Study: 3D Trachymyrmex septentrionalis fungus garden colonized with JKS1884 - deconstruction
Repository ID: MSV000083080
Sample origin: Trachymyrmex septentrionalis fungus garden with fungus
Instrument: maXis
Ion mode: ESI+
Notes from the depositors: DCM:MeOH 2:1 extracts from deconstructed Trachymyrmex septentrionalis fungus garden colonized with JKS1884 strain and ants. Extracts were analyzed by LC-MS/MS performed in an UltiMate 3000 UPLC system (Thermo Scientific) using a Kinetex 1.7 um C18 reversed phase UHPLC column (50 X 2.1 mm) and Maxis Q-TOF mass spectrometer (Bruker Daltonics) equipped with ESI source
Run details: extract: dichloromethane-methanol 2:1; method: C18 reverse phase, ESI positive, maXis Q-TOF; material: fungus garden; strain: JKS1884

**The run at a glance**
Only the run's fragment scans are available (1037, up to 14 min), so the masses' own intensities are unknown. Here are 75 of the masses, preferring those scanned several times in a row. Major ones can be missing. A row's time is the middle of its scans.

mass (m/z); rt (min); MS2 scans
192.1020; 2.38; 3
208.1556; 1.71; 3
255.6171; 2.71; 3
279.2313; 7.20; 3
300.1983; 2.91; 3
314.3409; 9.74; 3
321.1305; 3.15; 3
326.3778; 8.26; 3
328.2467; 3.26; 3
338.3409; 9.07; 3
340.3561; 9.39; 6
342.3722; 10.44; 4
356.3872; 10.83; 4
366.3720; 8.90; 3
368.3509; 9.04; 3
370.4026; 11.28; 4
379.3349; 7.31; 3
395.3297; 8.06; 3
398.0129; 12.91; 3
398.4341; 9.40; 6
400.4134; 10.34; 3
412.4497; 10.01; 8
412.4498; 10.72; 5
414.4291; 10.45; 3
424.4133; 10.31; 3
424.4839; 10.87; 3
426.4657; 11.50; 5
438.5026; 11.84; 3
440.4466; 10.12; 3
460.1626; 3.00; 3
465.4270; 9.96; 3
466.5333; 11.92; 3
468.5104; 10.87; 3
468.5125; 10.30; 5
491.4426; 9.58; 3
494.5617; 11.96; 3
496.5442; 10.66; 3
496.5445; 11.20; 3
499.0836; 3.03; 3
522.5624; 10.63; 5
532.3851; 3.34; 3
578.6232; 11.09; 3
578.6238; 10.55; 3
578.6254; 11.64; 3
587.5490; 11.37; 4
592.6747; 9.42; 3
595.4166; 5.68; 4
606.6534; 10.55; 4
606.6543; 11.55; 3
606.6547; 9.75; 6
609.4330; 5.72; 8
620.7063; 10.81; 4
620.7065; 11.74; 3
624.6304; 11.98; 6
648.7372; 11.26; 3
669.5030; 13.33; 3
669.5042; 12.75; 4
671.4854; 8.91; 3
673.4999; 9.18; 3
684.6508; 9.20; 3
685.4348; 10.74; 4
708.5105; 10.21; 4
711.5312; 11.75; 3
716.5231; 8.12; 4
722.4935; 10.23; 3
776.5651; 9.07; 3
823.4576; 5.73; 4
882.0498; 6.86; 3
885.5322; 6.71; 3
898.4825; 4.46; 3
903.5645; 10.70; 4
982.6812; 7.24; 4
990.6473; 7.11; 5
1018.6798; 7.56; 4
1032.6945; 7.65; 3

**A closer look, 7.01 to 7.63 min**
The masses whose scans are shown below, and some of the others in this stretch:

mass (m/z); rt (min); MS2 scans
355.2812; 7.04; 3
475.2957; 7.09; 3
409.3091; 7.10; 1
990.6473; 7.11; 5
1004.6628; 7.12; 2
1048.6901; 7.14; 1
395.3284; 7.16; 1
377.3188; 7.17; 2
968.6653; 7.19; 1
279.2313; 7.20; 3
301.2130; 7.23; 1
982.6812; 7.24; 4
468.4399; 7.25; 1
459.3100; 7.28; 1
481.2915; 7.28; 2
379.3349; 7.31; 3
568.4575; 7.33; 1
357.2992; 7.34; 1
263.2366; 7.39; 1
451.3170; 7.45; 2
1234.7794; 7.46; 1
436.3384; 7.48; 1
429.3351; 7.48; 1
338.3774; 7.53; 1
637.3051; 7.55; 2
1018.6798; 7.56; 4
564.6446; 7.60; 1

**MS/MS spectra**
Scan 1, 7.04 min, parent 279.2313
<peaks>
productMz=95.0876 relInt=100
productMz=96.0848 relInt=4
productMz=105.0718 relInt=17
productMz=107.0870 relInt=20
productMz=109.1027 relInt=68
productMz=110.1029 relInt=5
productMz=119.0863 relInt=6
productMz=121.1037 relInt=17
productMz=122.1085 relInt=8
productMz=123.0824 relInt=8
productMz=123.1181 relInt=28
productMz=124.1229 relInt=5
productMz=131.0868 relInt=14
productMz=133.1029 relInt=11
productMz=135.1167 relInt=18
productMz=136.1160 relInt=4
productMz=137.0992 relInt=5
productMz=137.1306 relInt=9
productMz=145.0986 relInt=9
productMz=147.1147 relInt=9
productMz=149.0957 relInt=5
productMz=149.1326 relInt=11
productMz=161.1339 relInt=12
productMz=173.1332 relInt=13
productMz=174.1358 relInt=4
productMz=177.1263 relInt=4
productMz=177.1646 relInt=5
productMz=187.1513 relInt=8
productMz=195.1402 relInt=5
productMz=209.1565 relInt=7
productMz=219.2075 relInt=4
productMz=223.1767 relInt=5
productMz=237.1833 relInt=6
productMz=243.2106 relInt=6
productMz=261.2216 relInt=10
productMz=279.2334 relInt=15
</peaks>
Ion formula C18H31O2+; adduct and structure open. This scan alone may not settle the call. Much of the strong signal is not assigned to this ion.

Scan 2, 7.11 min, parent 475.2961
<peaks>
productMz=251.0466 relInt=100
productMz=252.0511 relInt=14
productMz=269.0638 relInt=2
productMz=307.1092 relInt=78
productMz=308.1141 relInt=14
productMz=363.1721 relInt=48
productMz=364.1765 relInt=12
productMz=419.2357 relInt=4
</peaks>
Likely formula C28H43O4P ([M+H]+, ion C28H44O4P+).
Peaks: 251.0466 = C12H12O4P+ | 307.1092 = C16H20O4P+ | 363.1721 = C20H28O4P+

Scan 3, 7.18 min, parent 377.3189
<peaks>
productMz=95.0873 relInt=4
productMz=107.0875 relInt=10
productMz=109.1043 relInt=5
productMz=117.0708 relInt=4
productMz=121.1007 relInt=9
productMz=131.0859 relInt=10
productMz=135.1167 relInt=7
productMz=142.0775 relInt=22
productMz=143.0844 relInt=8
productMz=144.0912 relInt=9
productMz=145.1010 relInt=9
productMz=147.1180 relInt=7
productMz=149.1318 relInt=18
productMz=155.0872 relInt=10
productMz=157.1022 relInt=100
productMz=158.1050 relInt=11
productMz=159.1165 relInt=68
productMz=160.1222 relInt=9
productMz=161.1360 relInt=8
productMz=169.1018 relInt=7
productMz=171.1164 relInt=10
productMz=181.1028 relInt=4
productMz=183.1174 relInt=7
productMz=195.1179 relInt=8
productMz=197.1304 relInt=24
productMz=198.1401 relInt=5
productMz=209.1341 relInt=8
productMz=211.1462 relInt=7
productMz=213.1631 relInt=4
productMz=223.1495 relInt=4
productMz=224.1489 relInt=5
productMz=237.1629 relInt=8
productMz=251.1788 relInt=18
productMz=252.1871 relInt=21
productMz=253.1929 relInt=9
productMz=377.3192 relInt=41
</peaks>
Tentative composition C28H41+.
Peaks: 121.1007 = C9H13+ | 131.0859 = C10H11+ | 135.1167 = C10H15+ | 142.0775 = C11H10+• | 145.1010 = C11H13+ | 147.1180 = C11H15+ | 149.1318 = C11H17+ | 157.1022 = C12H13+ | 159.1165 = C12H15+ | 169.1018 = C13H13+ | 171.1164 = C13H15+ | 183.1174 = C14H15+ | 195.1179 = C15H15+ | 213.1631 = C16H21+ | 223.1495 = C17H19+ | 237.1629 = C18H21+ | 251.1788 = C19H23+ | 252.1871 = C19H24+• | 377.3192 = C28H41+ (precursor)

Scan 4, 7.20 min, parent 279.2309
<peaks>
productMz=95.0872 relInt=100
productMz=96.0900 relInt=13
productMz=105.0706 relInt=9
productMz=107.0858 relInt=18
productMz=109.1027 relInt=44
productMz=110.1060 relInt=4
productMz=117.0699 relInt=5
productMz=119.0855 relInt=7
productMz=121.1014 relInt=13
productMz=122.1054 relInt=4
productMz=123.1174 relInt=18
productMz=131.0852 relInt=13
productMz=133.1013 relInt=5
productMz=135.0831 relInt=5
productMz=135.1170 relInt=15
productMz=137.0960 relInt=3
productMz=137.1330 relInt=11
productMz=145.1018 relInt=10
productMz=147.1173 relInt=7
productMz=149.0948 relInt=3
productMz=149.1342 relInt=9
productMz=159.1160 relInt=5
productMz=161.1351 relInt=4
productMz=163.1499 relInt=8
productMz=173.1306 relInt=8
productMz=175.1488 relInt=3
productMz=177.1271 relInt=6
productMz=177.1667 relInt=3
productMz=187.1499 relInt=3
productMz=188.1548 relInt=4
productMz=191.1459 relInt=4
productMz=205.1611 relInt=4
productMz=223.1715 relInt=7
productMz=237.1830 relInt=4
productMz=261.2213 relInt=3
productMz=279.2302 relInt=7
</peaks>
Ion formula C18H31O2+; adduct and structure open. Much of the strong signal is not assigned to this ion.

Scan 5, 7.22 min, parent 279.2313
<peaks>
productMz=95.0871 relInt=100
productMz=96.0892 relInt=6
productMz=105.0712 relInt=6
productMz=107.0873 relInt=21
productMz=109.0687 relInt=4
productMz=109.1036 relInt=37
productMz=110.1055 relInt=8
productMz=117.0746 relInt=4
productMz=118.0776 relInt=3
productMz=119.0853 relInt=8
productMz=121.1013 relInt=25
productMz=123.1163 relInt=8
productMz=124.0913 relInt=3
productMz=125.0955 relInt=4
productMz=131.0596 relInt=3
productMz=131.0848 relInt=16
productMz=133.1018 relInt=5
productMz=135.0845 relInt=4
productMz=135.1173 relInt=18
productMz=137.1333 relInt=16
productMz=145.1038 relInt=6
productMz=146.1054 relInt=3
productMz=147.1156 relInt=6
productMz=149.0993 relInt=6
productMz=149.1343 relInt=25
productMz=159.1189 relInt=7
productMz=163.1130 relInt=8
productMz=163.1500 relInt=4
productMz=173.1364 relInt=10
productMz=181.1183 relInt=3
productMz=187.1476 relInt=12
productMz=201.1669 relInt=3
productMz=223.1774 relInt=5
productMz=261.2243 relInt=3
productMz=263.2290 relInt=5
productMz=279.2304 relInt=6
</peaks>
Ion formula C18H31O2+; adduct and structure open. This scan alone may not settle the call. Much of the strong signal is not assigned to this ion.

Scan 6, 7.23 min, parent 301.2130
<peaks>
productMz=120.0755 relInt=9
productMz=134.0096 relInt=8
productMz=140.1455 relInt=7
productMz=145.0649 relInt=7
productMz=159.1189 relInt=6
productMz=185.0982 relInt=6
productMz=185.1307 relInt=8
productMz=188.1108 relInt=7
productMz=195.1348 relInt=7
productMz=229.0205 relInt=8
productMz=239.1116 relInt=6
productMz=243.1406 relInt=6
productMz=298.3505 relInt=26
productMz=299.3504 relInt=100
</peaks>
Ion formula C18H30NaO2+; adduct and structure open. This ion alone may not settle the call. Much of the strong signal is not assigned to this ion.

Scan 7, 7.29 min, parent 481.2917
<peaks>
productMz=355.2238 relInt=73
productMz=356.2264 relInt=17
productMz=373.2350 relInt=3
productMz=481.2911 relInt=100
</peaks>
Likely formula C28H42O5 ([M+Na]+, ion C28H42NaO5+).
Peaks: 355.2238 = C21H32NaO3+ | 481.2911 = C28H42NaO5+ (precursor)

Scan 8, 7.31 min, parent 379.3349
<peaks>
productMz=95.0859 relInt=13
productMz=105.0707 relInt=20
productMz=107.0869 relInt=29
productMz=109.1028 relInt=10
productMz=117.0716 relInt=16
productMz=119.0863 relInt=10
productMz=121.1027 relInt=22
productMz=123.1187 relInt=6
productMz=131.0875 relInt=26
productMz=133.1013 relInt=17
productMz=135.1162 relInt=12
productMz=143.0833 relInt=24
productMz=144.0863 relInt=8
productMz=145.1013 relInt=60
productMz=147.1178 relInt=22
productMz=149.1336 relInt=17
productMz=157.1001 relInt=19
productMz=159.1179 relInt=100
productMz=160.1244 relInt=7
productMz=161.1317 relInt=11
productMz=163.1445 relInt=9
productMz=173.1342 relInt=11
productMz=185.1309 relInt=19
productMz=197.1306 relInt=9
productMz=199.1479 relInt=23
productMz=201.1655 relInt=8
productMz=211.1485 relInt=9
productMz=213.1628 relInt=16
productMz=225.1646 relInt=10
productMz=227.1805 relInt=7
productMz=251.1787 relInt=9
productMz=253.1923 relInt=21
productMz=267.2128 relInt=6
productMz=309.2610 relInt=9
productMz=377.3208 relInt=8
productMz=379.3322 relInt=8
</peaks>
Likely formula C28H46O2 ([M+H-2H2O]+, ion C28H43+). This scan alone may not settle the call.
Peaks: 95.0859 = C7H11+ | 105.0707 = C8H9+ | 119.0863 = C9H11+ | 133.1013 = C10H13+ | 135.1162 = C10H15+ | 145.1013 = C11H13+ | 147.1178 = C11H15+ | 149.1336 = C11H17+ | 159.1179 = C12H15+ | 199.1479 = C15H19+ | 211.1485 = C16H19+ | 225.1646 = C17H21+ | 227.1805 = C17H23+ | 251.1787 = C19H23+ | 379.3322 = C28H43+ (precursor)

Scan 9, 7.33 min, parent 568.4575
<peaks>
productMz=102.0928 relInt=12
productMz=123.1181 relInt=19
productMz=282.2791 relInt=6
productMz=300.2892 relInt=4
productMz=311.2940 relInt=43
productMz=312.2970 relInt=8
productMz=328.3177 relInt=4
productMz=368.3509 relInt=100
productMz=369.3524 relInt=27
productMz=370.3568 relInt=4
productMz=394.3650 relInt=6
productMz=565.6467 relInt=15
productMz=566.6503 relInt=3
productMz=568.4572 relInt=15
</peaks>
Likely formula C33H61NO6 ([M+H]+, ion C33H62NO6+). This scan alone may not settle the call.
Peaks: 282.2791 = C18H36NO+ | 300.2892 = C18H38NO2+ | 311.2940 = C20H39O2+ | 368.3509 = C23H46NO2+ | 568.4572 = C33H62NO6+ (precursor)
Possible structures for C33H61NO6 [M+H]+ (probability): CCCCCCCCCCCCCCCCCC(=O)OCCN1C(C)(C)CC(OC(=O)CCC(=O)O)CC1(C)C (in silico): 0.15 | not listed: 0.85

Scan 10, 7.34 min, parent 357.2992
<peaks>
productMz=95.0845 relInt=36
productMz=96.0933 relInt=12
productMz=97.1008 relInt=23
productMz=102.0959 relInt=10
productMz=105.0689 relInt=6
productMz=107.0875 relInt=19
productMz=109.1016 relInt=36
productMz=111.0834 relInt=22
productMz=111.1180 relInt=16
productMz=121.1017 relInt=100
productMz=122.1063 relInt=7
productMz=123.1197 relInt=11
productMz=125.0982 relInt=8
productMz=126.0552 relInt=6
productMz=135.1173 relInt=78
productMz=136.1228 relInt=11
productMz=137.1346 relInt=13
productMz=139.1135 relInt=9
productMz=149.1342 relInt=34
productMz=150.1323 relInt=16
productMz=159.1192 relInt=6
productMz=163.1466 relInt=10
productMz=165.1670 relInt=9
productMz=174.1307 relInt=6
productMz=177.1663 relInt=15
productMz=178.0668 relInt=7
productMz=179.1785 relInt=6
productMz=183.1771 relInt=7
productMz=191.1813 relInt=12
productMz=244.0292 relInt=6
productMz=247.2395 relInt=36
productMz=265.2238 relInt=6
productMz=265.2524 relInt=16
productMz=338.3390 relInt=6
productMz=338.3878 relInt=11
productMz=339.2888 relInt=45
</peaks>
Likely formula C21H40O4 ([M+H]+, ion C21H41O4+). This scan alone may not settle the call.
Peaks: 97.1008 = C7H13+ | 109.1016 = C8H13+ | 111.1180 = C8H15+ | 121.1017 = C9H13+ | 135.1173 = C10H15+ | 265.2524 = C18H33O+ | 339.2888 = C21H39O3+

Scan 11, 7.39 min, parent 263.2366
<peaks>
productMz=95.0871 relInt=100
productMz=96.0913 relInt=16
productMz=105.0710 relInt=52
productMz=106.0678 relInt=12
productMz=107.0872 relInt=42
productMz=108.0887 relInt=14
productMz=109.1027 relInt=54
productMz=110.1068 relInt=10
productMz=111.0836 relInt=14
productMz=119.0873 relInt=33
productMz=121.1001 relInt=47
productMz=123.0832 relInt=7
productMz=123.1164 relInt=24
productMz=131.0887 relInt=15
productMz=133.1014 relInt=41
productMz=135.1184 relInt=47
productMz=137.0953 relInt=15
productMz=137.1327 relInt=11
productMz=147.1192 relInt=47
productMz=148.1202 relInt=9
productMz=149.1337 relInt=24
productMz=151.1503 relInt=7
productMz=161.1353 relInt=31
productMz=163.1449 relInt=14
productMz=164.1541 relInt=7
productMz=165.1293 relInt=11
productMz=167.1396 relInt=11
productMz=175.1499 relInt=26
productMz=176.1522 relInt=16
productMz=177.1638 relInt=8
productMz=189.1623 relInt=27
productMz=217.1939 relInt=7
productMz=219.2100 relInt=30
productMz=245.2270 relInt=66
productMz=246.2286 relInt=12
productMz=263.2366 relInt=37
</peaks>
Ion formula C18H31O+; adduct and structure open. This scan alone may not settle the call. Much of the strong signal is not assigned to this ion.

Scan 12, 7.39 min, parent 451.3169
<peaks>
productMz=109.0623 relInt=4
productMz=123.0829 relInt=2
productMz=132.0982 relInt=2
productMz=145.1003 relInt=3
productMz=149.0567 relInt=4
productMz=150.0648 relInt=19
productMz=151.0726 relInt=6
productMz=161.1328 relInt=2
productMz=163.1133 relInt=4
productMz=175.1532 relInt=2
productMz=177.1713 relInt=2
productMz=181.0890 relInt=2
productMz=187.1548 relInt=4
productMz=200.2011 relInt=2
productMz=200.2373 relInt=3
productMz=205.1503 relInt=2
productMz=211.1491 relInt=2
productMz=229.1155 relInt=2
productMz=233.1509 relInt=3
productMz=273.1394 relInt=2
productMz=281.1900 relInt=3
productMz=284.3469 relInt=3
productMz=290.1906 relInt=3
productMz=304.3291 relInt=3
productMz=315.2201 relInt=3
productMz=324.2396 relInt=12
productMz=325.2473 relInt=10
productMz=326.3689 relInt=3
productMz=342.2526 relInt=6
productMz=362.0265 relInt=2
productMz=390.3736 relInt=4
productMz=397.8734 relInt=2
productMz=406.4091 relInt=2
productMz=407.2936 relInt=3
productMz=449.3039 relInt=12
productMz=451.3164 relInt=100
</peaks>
Tentative composition C28H44NaO3+. This scan alone may not settle the call.

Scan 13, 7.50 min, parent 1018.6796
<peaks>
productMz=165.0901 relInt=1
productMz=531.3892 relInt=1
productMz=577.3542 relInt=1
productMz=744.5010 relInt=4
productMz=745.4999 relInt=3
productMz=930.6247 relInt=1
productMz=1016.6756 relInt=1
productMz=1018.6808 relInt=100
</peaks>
Likely Surfactin C, CC(C)CCCCCCCCCC1CC(O)=NC(CCC(=O)O)C(O)=NC(CC(C)C)C(O)=NC(CC(C)C)C(O)=NC(C(C)C)C(O)=NC(CC(=O)O)C(O)=NC(CC(C)C)C(O)=NC(CC(C)C)C(=O)O1 or a close isomer (C53H93N7O13, [M+H-H2O]+).
Peaks: 165.0901 = C8H11N3O+• | 930.6247 = C49H84N7O10+ | 1018.6808 = C53H92N7O12+ (precursor)
Possible structures for C53H93N7O13 [M+H-H2O]+ (probability): Surfactin C, CC(C)CCCCCCCCCC1CC(O)=NC(CCC(=O)O)C(O)=NC(CC(C)C)C(O)=NC(CC(C)C)C(O)=NC(C(C)C)C(O)=NC(CC(=O)O)C(O)=NC(CC(C)C)C(O)=NC(CC(C)C)C(=O)O1: 0.15 | not listed: 0.85

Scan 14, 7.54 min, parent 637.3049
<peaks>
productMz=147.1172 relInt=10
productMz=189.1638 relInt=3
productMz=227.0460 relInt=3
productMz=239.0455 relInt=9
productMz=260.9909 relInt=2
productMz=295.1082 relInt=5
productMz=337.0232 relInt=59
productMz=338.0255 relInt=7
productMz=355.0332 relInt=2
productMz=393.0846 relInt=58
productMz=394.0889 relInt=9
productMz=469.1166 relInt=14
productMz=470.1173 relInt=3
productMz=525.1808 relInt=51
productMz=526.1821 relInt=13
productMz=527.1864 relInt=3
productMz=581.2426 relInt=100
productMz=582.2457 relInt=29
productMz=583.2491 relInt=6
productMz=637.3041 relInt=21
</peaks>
Tentative composition C33H51O8P2+.
Peaks: 147.1172 = C11H15+ | 239.0455 = C4H17O7P2+ | 337.0232 = C11H15O8P2+ | 469.1166 = C21H27O8P2+ | 525.1808 = C25H35O8P2+ | 581.2426 = C29H43O8P2+ | 637.3041 = C33H51O8P2+ (precursor)
Possible structures for C33H50O8P2 [M+H]+ (probability): CC(C)(C)c1ccc(OP2(=O)OCC3(CO2)COP(=O)(Oc2ccc(C(C)(C)C)cc2C(C)(C)C)OC3)c(C(C)(C)C)c1: 0.47 | not listed: 0.53

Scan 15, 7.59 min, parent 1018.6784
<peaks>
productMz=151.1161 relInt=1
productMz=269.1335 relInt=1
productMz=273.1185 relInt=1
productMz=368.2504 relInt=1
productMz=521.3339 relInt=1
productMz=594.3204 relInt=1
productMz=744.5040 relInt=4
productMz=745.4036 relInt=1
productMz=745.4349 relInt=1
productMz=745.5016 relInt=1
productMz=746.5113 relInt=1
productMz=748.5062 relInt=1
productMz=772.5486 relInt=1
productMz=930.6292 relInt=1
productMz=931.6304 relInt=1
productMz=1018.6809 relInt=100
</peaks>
Likely Surfactin C, CC(C)CCCCCCCCCC1CC(O)=NC(CCC(=O)O)C(O)=NC(CC(C)C)C(O)=NC(CC(C)C)C(O)=NC(C(C)C)C(O)=NC(CC(=O)O)C(O)=NC(CC(C)C)C(O)=NC(CC(C)C)C(=O)O1 or a close isomer (C53H93N7O13, [M+H-H2O]+).
Peaks: 368.2504 = C14H34N5O6+ | 745.4036 = C38H57N4O11+ | 745.4349 = C34H61N6O12+ | 745.5016 = C42H69N2O9+ | 746.5113 = C40H68N5O8+ | 748.5062 = C36H70N5O11+ | 930.6292 = C49H84N7O10+ | 1018.6809 = C53H92N7O12+ (precursor)
Possible structures for C53H93N7O13 [M+H-H2O]+ (probability): Surfactin C, CC(C)CCCCCCCCCC1CC(O)=NC(CCC(=O)O)C(O)=NC(CC(C)C)C(O)=NC(CC(C)C)C(O)=NC(C(C)C)C(O)=NC(CC(=O)O)C(O)=NC(CC(C)C)C(O)=NC(CC(C)C)C(=O)O1: 0.36 | not listed: 0.64

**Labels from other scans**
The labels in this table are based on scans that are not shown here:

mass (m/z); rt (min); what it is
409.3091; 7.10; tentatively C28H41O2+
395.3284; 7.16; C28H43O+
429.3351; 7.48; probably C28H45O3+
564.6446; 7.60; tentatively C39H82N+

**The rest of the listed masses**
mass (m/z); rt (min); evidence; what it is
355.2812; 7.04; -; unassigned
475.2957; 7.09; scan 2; probably C28H43O4P [M+H]+
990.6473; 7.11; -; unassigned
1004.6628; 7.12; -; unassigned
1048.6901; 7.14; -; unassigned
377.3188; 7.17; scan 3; tentatively C28H41+
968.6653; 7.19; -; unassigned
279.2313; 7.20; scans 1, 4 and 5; probably C18H31O2+ (the spectrum may be mixed)
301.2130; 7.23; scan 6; probably C18H30NaO2+ (the spectrum may be mixed)
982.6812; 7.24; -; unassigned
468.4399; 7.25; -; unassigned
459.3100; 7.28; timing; probably [M+H]+ of the molecule that gives 481.2915 (C28H42O5)
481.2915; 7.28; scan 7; probably C28H42O5 [M+Na]+
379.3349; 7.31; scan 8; probably C28H46O2 [M+H-2H2O]+
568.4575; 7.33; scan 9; probably C33H61NO6 [M+H]+
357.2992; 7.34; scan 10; probably C21H40O4 [M+H]+
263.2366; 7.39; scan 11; probably C18H31O+ (the spectrum may be mixed)
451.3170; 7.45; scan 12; tentatively C28H44NaO3+
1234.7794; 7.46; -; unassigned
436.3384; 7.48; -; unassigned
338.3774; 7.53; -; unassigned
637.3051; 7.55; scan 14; tentatively C33H51O8P2+
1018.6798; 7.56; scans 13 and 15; likely Surfactin C or an isomer, C53H93N7O13 [M+H-H2O]+

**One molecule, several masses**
- At 7.28 min, 2 masses probably come from one molecule, C28H42O5: 481.2915 [M+Na]+ and 459.3100 [M+H]+.